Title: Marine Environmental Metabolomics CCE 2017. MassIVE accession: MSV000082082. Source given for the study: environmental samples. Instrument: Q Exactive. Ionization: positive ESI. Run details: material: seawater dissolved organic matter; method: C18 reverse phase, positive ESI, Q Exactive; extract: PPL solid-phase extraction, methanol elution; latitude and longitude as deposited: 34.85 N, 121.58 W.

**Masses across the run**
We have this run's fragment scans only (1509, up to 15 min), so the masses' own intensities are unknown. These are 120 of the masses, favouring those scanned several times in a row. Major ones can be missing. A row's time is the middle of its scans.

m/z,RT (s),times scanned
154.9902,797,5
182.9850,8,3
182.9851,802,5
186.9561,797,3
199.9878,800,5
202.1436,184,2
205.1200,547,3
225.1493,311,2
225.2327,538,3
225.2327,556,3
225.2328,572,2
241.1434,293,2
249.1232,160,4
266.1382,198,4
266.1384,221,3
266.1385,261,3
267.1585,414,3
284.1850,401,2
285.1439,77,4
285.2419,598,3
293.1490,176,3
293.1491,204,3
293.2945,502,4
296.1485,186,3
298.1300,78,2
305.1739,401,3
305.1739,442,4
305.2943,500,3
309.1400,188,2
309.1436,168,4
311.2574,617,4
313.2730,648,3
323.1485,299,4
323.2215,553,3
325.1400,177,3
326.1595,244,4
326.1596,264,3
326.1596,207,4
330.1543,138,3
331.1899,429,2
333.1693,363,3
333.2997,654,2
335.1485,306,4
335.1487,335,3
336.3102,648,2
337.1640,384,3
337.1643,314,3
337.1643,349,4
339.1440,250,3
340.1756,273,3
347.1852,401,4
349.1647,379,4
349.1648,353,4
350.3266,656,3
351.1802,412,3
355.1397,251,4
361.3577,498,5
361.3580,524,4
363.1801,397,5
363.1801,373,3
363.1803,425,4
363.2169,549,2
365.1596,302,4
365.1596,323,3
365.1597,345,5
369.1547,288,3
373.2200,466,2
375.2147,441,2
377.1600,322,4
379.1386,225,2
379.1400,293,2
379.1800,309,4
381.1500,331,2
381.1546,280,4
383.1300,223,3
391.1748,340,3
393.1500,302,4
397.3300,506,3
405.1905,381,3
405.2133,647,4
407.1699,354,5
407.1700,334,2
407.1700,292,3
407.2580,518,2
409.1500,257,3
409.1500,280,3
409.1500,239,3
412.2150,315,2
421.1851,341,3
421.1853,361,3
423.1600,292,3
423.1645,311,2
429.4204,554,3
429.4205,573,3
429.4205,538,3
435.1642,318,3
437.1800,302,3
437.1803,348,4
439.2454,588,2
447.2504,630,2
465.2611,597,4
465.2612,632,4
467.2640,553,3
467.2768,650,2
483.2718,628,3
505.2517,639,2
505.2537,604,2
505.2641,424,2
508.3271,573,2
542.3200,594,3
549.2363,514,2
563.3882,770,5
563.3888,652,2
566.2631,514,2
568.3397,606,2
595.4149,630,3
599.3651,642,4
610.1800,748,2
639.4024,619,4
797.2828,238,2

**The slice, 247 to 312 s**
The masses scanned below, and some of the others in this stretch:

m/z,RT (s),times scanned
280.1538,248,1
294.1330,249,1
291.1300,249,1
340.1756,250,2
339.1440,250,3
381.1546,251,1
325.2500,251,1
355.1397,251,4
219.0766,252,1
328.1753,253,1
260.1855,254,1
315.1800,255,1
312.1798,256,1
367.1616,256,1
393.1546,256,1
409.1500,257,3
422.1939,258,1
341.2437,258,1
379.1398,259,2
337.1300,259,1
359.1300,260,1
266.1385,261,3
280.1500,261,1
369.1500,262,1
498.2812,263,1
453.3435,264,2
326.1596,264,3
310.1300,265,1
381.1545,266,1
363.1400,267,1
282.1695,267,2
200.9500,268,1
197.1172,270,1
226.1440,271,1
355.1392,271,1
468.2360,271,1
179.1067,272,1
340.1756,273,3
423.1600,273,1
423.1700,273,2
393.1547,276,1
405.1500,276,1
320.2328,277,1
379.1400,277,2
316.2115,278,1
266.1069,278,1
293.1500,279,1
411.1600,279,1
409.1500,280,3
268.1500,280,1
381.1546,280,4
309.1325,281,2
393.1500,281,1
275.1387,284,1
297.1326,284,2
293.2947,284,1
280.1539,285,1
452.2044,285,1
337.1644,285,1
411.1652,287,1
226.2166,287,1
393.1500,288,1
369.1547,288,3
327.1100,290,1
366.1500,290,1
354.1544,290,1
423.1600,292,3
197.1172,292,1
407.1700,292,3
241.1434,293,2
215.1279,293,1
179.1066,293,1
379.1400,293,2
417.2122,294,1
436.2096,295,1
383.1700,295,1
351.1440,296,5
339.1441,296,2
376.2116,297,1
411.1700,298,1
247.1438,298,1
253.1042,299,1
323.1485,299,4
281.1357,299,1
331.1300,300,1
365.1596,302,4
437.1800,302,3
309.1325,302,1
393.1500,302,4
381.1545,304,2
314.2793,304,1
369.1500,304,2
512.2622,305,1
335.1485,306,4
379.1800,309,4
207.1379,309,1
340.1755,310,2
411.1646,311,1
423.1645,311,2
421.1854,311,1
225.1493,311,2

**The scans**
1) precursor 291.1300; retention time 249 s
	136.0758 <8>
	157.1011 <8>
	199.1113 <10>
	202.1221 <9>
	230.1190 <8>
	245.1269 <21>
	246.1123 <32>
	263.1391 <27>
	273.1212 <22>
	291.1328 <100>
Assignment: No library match. Formula: undetermined. Low-mass fragments fit 136.0758 C8H10NO+. Often a marker: 136.0758 (tyrosine immonium); isomers are possible.

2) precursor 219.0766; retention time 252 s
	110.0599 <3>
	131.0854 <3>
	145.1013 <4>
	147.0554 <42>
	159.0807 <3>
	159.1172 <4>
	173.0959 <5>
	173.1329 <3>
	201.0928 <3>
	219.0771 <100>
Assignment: Tentatively O=C(O)CCn1cnc2ccccc2c1=O or a related isomer (C11H10N2O3, [M+H]+).
Ranked candidates for C11H10N2O3 [M+H]+: O=C(O)CCn1cnc2ccccc2c1=O (0.14) | 2-(4-oxoquinazolin-3(4H)-yl)propanoic acid, CC(C(=O)O)n1cnc2ccccc2c1=O (0.03) | something else (0.83)
Fragment ions: 219.0771 precursor | 147.0554 C8H7N2O+ loss of C3H4O2 | 131.0854 C10H11+ loss of CN2O3 | 110.0599 C6H8NO+ loss of C5H3NO2

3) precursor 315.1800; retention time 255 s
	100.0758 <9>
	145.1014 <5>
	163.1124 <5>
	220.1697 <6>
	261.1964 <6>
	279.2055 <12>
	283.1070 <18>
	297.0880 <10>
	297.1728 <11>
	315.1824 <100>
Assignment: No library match. Formula: undetermined. Low-mass fragments fit 163.1124 C11H15O+, 100.0758 C5H10NO+.

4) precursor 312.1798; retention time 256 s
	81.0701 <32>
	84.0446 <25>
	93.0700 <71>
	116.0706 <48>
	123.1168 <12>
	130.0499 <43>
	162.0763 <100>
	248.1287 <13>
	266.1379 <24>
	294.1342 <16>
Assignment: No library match. Ranked ion formulas (unconfirmed): C16H26NO5+, score 0.44. Precursor loses C2H6O to 266.1379. Low-mass fragments fit 162.0763 C6H12NO4+, 130.0499 C5H8NO3+, 123.1168 C9H15+, 116.0706 C5H10NO2+, 93.0700 C7H9+, 84.0446 C4H6NO+, 81.0701 C6H9+. Often a marker: 84.0446 (glutamate or glutamine fragment); isomers are possible.

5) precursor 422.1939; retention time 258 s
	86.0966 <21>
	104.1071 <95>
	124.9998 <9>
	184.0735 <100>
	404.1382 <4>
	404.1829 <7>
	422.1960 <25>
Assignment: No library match. Ranked ion formulas (unconfirmed): C18H33NO8P+, score 0.72; C23H29NNaO5+, score 0.23. The first would be C18H32NO8P as [M+H]+. Under C18H33NO8P+: fragments: 404.1829 C18H31NO7P+, 184.0735 C5H15NO4P+, 124.9998 C2H6O4P+, 104.1071 C5H14NO+, 86.0966 C5H12N+.

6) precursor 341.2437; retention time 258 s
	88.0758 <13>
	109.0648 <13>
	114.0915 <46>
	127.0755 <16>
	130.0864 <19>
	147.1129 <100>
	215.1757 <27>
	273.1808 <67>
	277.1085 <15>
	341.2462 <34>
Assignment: Best ion formula, uncertain: C18H33N2O4+.
Fragment ions: 341.2462 precursor | 273.1808 C13H25N2O4+ loss of C5H8 | 215.1757 C11H23N2O2+ loss of C7H10O2 | 147.1129 C6H15N2O2+ loss of C12H18O2 | 130.0864 C6H12NO2+ | 127.0755 C7H11O2+ | 114.0915 C6H12NO+ | 109.0648 C7H9O+ | 88.0758 C4H10NO+

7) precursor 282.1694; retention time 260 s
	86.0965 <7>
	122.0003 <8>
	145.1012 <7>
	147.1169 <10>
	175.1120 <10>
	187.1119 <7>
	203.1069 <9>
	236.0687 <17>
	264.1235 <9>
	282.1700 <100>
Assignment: Best ion formula, uncertain: C15H24NO4+. A better scan would help confirm this.
Fragment ions: 282.1700 precursor | 203.1069 C13H15O2+ | 187.1119 C13H15O+ | 175.1120 C12H15O+ loss of C3H9NO3 | 147.1169 C11H15+ loss of C4H9NO4 | 86.0965 C5H12N+ loss of C10H12O4

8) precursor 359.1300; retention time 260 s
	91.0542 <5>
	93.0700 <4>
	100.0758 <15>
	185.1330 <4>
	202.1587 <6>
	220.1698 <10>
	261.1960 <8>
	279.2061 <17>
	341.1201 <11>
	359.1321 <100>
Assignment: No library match. Formula: undetermined. Precursor loses H2O to 341.1201. Low-mass fragments fit 100.0758 C5H10NO+, 93.0700 C7H9+, 91.0542 C7H7+. Often a marker: 91.0542 (benzyl or tropylium); isomers are possible.

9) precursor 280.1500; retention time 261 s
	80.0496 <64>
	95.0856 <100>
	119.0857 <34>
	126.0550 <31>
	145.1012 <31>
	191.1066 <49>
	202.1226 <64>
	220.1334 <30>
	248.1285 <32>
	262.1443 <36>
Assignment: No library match. Formula: undetermined. Low-mass fragments fit 126.0550 C6H8NO2+, 80.0496 C5H6N+.

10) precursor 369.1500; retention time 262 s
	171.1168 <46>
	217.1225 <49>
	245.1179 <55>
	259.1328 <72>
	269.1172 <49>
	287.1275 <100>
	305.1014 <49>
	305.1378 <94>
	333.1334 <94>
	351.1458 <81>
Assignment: Likely calcium adduct ion: CaC13H31NO6S+.

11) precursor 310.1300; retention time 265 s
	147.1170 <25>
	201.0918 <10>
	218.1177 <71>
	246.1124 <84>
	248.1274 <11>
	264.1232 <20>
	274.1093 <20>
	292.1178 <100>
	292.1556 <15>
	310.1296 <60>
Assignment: Likely formula C15H19NO6 ([M+H]+, ion C15H20NO6+).
Fragment ions: 310.1296 precursor | 292.1178 C15H18NO5+ loss of H2O | 264.1232 C14H18NO4+ loss of CH2O2 | 248.1274 C14H18NO3+ loss of CH2O3 | 246.1124 C14H16NO3+ loss of CH2O2 + H2O | 218.1177 C13H16NO2+ loss of C2H4O4 | 201.0918 C13H13O2+ loss of C2H7NO4 | 147.1170 C11H15+ loss of C4H5NO6

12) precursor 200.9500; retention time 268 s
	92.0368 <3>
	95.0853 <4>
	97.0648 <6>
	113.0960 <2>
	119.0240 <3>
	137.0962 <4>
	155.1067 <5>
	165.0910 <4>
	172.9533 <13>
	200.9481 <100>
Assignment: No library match. Formula: undetermined.

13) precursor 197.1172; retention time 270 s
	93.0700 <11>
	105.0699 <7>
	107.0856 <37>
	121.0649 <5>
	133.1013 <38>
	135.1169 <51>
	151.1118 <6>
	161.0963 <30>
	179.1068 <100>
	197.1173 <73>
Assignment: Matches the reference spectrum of Loliolide. Formula C11H16O3, ion [M+H]+, structure C1=C2C(C)(C)CC(O)CC2(C)OC1=O.
Fragment ions: 197.1173 precursor | 179.1068 C11H15O2+ loss of H2O | 161.0963 C11H13O+ loss of 2 H2O | 151.1118 C10H15O+ loss of CH2O2 | 135.1169 C10H15+ loss of CH2O3 | 121.0649 C8H9O+ loss of C3H8O2 | 107.0856 C8H11+ loss of C3H6O3 | 105.0699 C8H9+ loss of C3H8O3 | 93.0700 C7H9+ loss of C4H8O3

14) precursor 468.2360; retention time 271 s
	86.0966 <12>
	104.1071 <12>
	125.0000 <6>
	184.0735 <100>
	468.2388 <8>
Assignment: A weak lead: LPC 12:2;O2, C20H38NO9P, [M+H]+.
Fragment ions: 468.2388 precursor | 184.0735 C5H15NO4P+ | 125.0000 C2H6O4P+ | 104.1071 C5H14NO+ | 86.0966 C5H12N+

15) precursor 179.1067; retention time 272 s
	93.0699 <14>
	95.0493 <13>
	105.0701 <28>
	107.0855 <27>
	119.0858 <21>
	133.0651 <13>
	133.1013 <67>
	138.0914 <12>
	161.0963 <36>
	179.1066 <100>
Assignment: Comes out with scan 13, and together they fit one molecule, C11H16O3, as [M+H]+ there and [M+H-H2O]+ here. So this ion is probably C11H15O2+.
Ranked candidates: Loliolide, CC1(C)CC(O)CC2(C)OC(=O)C=C12 as [M+H-H2O]+ (0.19) | 4a,7-dimethyl-6,8a-dihydro-5H-chromen-2-one, CC1=CC2OC(=O)C=CC2(C)CC1 as [M+H]+ (0.04) | something else (0.77)
Fragment ions: 179.1066 precursor | 161.0963 C11H13O+ loss of H2O | 133.0651 C9H9O+ loss of C2H6O | 119.0858 C9H11+ loss of C2H4O2 | 107.0855 C8H11+ loss of C3H4O2 | 105.0701 C8H9+ loss of C3H6O2 | 95.0493 C6H7O+ loss of C5H8O | 93.0699 C7H9+ loss of C4H6O2

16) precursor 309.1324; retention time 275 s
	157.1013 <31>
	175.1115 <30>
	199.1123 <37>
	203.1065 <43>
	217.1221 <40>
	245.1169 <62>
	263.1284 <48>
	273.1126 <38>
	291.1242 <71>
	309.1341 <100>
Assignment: Likely formula C16H20O6 ([M+H]+, ion C16H21O6+).
Fragment ions: 309.1341 precursor | 273.1126 C16H17O4+ loss of 2 H2O | 263.1284 C15H19O4+ loss of CH2O2 | 245.1169 C15H17O3+ loss of CH2O2 + H2O | 217.1221 C14H17O2+ loss of C2H4O4 | 203.1065 C13H15O2+ loss of C3H6O4 | 199.1123 C14H15O+ loss of C2H6O5 | 175.1115 C12H15O+ loss of C4H6O5 | 157.1013 C12H13+ loss of C4H8O6

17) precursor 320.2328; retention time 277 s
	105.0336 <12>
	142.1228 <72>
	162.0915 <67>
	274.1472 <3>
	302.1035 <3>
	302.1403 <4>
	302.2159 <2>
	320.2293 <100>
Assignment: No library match. Ranked ion formulas (unconfirmed): C18H30N3O2+, score 0.54. Under C18H30N3O2+: assigned product ions: 162.0915 C10H12NO+, 142.1228 C8H16NO+, 105.0336 C7H5O+.

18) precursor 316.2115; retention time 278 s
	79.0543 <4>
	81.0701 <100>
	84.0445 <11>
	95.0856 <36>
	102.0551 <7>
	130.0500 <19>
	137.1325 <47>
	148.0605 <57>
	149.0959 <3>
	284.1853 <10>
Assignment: Likely formula C16H29NO5 ([M+H]+, ion C16H30NO5+). Likely class: Carboxylic acids and derivatives.
Ranked candidates for C16H29NO5 [M+H]+: COC(C)(C)CCCC(C)=CCNC(CCC(=O)O)C(=O)O (in silico) (0.15) | something else (0.85)
Fragment ions: 284.1853 C15H26NO4+ loss of CH4O | 148.0605 C5H10NO4+ loss of C11H20O | 137.1325 C10H17+ loss of C6H13NO5 | 130.0500 C5H8NO3+ loss of C11H22O2 | 102.0551 C4H8NO2+ | 95.0856 C7H11+ | 84.0445 C4H6NO+ | 81.0701 C6H9+

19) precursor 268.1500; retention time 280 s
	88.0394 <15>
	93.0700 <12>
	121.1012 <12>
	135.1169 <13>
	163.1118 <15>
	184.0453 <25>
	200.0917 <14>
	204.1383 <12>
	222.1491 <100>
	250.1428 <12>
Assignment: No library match. Formula: undetermined. Low-mass fragments fit 88.0394 C3H6NO2+.

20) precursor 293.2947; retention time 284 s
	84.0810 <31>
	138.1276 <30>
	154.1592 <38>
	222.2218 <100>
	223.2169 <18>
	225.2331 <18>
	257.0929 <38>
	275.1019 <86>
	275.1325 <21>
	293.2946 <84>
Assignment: Best ion formula, uncertain: C19H37N2+.
Fragment ions: 293.2946 precursor | 225.2331 C14H29N2+ loss of C5H8 | 223.2169 C14H27N2+ loss of C5H10 | 222.2218 C15H28N+ loss of C4H9N | 154.1592 C10H20N+ loss of C9H17N | 138.1276 C9H16N+ loss of C10H21N | 84.0810 C5H10N+

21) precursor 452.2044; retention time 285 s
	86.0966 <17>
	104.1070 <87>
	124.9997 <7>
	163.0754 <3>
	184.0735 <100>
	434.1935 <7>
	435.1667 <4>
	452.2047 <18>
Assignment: Best ion formula, uncertain: C19H35NO9P+. Likely class: Glycerophospholipids.
Fragment ions: 452.2047 precursor | 434.1935 C19H33NO8P+ loss of H2O | 184.0735 C5H15NO4P+ | 124.9997 C2H6O4P+ | 104.1070 C5H14NO+ | 86.0966 C5H12N+

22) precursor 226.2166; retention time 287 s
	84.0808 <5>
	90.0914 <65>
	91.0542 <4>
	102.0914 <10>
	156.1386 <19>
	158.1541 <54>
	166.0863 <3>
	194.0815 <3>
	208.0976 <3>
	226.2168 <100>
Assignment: Likely formula C14H27NO ([M+H]+, ion C14H28NO+).
Fragment ions: 226.2168 precursor | 158.1541 C9H20NO+ loss of C5H8 | 156.1386 C9H18NO+ loss of C5H10 | 102.0914 C5H12NO+ loss of C9H16 | 91.0542 C7H7+ | 90.0914 C4H12NO+ loss of C10H16 | 84.0808 C5H10N+ loss of C9H18O

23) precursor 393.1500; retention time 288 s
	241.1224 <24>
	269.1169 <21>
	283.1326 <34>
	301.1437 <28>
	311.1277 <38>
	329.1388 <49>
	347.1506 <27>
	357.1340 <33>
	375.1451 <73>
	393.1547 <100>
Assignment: Likely calcium adduct ion: CaC15H31NO6S+.

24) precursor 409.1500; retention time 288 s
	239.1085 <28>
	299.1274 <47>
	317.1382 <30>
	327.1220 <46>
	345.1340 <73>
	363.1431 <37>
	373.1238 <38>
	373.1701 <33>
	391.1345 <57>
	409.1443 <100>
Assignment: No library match. Formula: undetermined. Precursor loses CH2O2 + H2O to 345.1340.

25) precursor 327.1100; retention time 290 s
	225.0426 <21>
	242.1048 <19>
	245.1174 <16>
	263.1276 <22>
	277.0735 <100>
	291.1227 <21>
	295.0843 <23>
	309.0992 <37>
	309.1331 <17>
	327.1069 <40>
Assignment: Likely formula C15H19ClN2O4 ([M+H]+, ion C15H20ClN2O4+).
Fragment ions: 327.1069 precursor | 295.0843 C14H16ClN2O3+ loss of CH4O | 277.0735 C14H14ClN2O2+ | 263.1276 C15H19O4+ loss of HClN2 | 245.1174 C15H17O3+ loss of H3ClN2O | 242.1048 C14H14N2O2+• | 225.0426 C10H10ClN2O2+ loss of C5H10O2

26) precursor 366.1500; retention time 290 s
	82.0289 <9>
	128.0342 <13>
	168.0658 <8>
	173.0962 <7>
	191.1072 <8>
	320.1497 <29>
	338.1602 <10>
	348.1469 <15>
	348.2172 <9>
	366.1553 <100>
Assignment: Reads as metal adduct ion.

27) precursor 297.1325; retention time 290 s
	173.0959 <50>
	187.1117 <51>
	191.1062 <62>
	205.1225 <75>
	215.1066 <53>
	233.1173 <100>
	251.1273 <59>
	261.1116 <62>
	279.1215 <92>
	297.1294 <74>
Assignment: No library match. Formula: undetermined. Precursor loses H2O to 279.1215, 2 H2O to 261.1116, CH2O2 to 251.1273, CH2O2 + H2O to 233.1173.

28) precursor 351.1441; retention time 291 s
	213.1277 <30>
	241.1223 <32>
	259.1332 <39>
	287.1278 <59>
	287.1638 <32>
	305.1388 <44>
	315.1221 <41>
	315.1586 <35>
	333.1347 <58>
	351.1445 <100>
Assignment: Likely formula C18H22O7 ([M+H]+, ion C18H23O7+).
Fragment ions: 351.1445 precursor | 315.1221 C18H19O5+ loss of 2 H2O | 305.1388 C17H21O5+ loss of CH2O2 | 287.1278 C17H19O4+ loss of CH2O2 + H2O | 259.1332 C16H19O3+ loss of C2H4O4 | 241.1223 C16H17O2+ loss of C2H6O5 | 213.1277 C15H17O+ loss of C3H6O6

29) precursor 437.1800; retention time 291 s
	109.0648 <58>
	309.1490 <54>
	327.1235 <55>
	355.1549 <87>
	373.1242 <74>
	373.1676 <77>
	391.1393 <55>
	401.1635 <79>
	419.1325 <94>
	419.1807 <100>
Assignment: Likely formula C22H28O9 ([M+H]+, ion C22H29O9+). A better scan would help confirm this.
Fragment ions: 391.1393 C20H23O8+ loss of C2H6O | 355.1549 C21H23O5+ | 327.1235 C19H19O5+ | 309.1490 C20H21O3+ | 109.0648 C7H9O+

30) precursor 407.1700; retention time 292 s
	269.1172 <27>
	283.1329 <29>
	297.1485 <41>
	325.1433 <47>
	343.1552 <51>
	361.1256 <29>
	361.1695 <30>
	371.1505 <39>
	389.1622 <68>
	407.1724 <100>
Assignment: Likely formula C21H26O8 ([M+H]+, ion C21H27O8+).
Fragment ions: 407.1724 precursor | 343.1552 C20H23O5+ loss of CH2O2 + H2O | 325.1433 C20H21O4+ | 297.1485 C19H21O3+ loss of C2H6O5 | 283.1329 C18H19O3+ loss of C3H8O5 | 269.1172 C17H17O3+ loss of C4H10O5

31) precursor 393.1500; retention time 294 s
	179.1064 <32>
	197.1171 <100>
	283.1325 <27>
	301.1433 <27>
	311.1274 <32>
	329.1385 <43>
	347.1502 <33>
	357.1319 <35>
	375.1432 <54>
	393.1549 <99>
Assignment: Likely calcium adduct ion: CaC15H31NO6S+.

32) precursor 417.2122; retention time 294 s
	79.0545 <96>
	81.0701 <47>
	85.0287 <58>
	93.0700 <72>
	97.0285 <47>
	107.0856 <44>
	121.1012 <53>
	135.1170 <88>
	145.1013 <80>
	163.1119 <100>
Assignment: Best ion formula, uncertain: C20H33O9+.
Fragment ions: 163.1119 C11H15O+ | 135.1170 C10H15+ | 107.0856 C8H11+ | 97.0285 C5H5O2+ | 93.0700 C7H9+ | 85.0287 C4H5O2+ | 81.0701 C6H9+ | 79.0545 C6H7+

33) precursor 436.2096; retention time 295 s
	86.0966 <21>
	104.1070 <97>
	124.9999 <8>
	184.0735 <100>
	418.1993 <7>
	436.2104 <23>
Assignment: Best ion formula, uncertain: C19H35NO8P+.
Fragment ions: 436.2104 precursor | 418.1993 C19H33NO7P+ loss of H2O | 184.0735 C5H15NO4P+ | 124.9999 C2H6O4P+ | 104.1070 C5H14NO+ | 86.0966 C5H12N+

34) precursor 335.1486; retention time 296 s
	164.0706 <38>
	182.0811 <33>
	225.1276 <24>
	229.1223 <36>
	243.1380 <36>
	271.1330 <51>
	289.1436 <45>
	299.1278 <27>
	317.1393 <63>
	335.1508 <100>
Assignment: Likely formula C18H22O6 ([M+H]+, ion C18H23O6+).
Fragment ions: 335.1508 precursor | 317.1393 C18H21O5+ loss of H2O | 299.1278 C18H19O4+ loss of 2 H2O | 289.1436 C17H21O4+ loss of CH2O2 | 271.1330 C17H19O3+ loss of CH2O2 + H2O | 243.1380 C16H19O2+ loss of C2H4O4 | 229.1223 C15H17O2+ loss of C3H6O4 | 225.1276 C16H17O+ loss of C2H6O5

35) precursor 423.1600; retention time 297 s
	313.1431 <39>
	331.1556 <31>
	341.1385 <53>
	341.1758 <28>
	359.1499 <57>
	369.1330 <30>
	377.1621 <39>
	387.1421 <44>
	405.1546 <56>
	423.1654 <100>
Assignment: Likely calcium adduct ion: CaC16H33NO7S+. A better scan would help confirm this.

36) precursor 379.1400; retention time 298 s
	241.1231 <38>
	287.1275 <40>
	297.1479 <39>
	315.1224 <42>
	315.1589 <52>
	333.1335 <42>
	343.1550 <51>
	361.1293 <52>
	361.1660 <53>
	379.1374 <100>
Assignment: Composition C19H23O8+; not identified further.
Fragment ions: 379.1374 precursor | 361.1293 C19H21O7+ loss of H2O | 333.1335 C18H21O6+ loss of CH2O2 | 315.1224 C18H19O5+ loss of CH2O2 + H2O | 287.1275 C17H19O4+ loss of C2H4O4 | 241.1231 C16H17O2+ loss of C3H6O6

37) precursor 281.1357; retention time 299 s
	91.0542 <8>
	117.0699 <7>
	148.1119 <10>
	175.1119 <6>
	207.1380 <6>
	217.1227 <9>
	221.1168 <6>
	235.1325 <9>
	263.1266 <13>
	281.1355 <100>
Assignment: Best ion formula, uncertain: C13H22NaO5+. The call may need more than this one scan.
Fragment ions: 281.1355 precursor | 221.1168 C13H17O3+ | 207.1380 C13H19O2+ | 175.1119 C12H15O+ | 117.0699 C9H9+ | 91.0542 C7H7+

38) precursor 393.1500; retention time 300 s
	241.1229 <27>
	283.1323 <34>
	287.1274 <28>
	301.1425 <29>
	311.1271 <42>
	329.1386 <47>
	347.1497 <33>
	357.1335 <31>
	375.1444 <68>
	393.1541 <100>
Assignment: Likely calcium adduct ion: CaC15H31NO6S+.

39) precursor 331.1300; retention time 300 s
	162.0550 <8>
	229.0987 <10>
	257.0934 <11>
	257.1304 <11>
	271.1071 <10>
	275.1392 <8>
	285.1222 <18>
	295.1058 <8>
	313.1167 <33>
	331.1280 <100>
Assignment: Composition C17H19N2O5+; not identified further.

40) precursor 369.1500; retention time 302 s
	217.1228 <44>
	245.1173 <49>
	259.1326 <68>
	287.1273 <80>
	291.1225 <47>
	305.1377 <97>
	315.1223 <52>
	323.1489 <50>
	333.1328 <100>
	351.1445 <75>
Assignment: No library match. Formula: undetermined.

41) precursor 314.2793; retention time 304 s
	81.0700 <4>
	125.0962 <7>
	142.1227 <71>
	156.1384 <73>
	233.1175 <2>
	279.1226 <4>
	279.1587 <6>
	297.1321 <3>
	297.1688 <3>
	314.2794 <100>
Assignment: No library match. Ranked ion formulas (unconfirmed): C17H36N3O2+, score 0.79. The first would be C17H35N3O2 as [M+H]+. Under C17H36N3O2+: assigned product ions: 156.1384 C9H18NO+, 142.1227 C8H16NO+, 125.0962 C8H13O+, 81.0700 C6H9+.

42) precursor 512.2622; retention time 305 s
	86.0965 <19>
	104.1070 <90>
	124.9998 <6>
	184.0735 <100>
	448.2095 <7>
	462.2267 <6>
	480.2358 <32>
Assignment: Best ion formula, uncertain: C22H43NO10P+. Likely class: Glycerophospholipids.
Fragment ions: 480.2358 C21H39NO9P+ loss of CH4O | 462.2267 C21H37NO8P+ | 448.2095 C20H35NO8P+ | 184.0735 C5H15NO4P+ | 124.9998 C2H6O4P+ | 104.1070 C5H14NO+ | 86.0965 C5H12N+

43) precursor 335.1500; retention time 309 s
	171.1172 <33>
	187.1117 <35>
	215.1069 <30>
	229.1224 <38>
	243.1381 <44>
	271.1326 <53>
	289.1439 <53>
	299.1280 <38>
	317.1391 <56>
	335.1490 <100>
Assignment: Likely formula C18H22O6 ([M+H]+, ion C18H23O6+).
Fragment ions: 335.1490 precursor | 317.1391 C18H21O5+ loss of H2O | 299.1280 C18H19O4+ loss of 2 H2O | 289.1439 C17H21O4+ loss of CH2O2 | 271.1326 C17H19O3+ loss of CH2O2 + H2O | 243.1381 C16H19O2+ loss of C2H4O4 | 229.1224 C15H17O2+ loss of C3H6O4 | 215.1069 C14H15O2+ loss of C4H8O4 | 187.1117 C13H15O+ loss of C5H8O5 | 171.1172 C13H15+ loss of C5H8O6

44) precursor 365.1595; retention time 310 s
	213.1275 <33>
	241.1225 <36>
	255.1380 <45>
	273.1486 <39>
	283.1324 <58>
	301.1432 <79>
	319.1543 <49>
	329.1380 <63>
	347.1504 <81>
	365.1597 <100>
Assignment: Likely formula C19H24O7 ([M+H]+, ion C19H25O7+).
Fragment ions: 365.1597 precursor | 329.1380 C19H21O5+ loss of 2 H2O | 319.1543 C18H23O5+ loss of CH2O2 | 301.1432 C18H21O4+ loss of CH2O2 + H2O | 283.1324 C18H19O3+ | 273.1486 C17H21O3+ loss of C2H4O4 | 255.1380 C17H19O2+ loss of C2H6O5 | 241.1225 C16H17O2+ loss of C3H8O5 | 213.1275 C15H17O+ loss of C4H8O6

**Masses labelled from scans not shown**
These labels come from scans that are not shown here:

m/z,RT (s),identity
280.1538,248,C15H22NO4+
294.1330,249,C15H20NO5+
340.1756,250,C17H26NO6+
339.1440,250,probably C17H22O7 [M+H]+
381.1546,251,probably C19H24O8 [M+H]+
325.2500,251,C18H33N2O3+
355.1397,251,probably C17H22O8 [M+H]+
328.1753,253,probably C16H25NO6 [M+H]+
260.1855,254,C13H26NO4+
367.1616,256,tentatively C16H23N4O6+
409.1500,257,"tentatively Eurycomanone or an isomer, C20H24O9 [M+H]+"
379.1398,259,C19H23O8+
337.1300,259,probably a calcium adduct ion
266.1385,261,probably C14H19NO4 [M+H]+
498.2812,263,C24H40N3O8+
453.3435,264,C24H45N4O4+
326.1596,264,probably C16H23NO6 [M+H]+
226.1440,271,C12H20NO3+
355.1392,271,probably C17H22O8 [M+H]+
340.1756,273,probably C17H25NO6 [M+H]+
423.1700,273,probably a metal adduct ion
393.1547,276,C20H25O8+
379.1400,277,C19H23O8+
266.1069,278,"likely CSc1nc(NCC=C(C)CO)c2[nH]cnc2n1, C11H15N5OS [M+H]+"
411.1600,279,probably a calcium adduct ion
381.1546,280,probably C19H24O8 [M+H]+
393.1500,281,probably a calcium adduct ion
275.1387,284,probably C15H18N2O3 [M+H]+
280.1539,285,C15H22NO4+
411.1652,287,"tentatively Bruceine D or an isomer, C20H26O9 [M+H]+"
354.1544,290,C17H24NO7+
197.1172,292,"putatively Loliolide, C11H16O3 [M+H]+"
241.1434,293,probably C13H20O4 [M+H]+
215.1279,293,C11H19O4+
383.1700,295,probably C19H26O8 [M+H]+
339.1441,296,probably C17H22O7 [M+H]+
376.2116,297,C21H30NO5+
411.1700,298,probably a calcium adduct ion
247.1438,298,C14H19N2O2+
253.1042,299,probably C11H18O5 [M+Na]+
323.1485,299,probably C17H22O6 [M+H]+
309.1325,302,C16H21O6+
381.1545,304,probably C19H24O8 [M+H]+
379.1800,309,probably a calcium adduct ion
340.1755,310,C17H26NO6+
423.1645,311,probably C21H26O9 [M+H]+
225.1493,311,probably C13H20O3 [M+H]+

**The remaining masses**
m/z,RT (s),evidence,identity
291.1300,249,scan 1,unassigned
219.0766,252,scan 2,"tentatively O=C(O)CCn1cnc2ccccc2c1=O or an isomer, C11H10N2O3 [M+H]+"
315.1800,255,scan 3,unassigned
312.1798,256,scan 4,unassigned
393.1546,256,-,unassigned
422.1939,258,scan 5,unassigned
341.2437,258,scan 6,tentatively C18H33N2O4+
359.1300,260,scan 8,unassigned
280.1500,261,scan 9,unassigned
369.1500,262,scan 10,probably a calcium adduct ion
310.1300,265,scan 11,probably C15H19NO6 [M+H]+
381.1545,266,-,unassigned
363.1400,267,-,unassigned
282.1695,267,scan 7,tentatively C15H24NO4+
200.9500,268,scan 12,unassigned
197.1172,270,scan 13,"putatively Loliolide, C11H16O3 [M+H]+"
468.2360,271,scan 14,"tentatively LPC 12:2;O2, C20H38NO9P [M+H]+"
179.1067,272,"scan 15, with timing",probably [M+H-H2O]+ of the molecule that gives 197.1172 (putatively Loliolide)
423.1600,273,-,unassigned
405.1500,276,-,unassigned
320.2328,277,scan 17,unassigned
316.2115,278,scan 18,probably C16H29NO5 [M+H]+
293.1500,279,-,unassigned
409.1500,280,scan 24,unassigned
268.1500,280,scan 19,unassigned
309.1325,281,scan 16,probably C16H20O6 [M+H]+
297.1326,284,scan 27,unassigned
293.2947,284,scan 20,tentatively C19H37N2+
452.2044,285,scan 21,tentatively C19H35NO9P+
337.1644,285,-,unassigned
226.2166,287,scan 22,probably C14H27NO [M+H]+
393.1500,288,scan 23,probably a calcium adduct ion
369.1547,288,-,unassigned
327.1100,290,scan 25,probably C15H19ClN2O4 [M+H]+
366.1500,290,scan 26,probably a metal adduct ion
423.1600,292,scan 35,probably a calcium adduct ion
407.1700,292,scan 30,probably C21H26O8 [M+H]+
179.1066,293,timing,probably [M+H-H2O]+ of the molecule that gives 197.1172 (putatively Loliolide)
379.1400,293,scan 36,C19H23O8+
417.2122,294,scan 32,tentatively C20H33O9+
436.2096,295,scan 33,tentatively C19H35NO8P+
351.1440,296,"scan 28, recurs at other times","probably C18H22O7 [M+H]+ (perhaps background, or a peak's tail)"
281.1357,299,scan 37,tentatively C13H22NaO5+
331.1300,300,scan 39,probably C17H19N2O5+
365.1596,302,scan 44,probably C19H24O7 [M+H]+
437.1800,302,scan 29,probably C22H28O9 [M+H]+
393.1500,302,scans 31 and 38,probably a calcium adduct ion
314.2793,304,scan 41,unassigned
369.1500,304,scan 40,unassigned
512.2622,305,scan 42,tentatively C22H43NO10P+
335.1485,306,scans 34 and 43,probably C18H22O6 [M+H]+
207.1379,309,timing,probably [M+H-H2O]+ of the molecule that gives 225.1493 (C13H20O3)
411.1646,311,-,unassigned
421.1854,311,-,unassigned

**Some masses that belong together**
- At 270 s, 2 masses probably come from one molecule, putatively Loliolide (C11H16O3): 197.1172 [M+H]+ and 179.1067 [M+H-H2O]+.
- At 292 s, 2 masses probably come from one molecule, putatively Loliolide (C11H16O3): 197.1172 [M+H]+ and 179.1066 [M+H-H2O]+.
- At 311 s, 2 masses probably come from one molecule, C13H20O3: 225.1493 [M+H]+ and 207.1379 [M+H-H2O]+.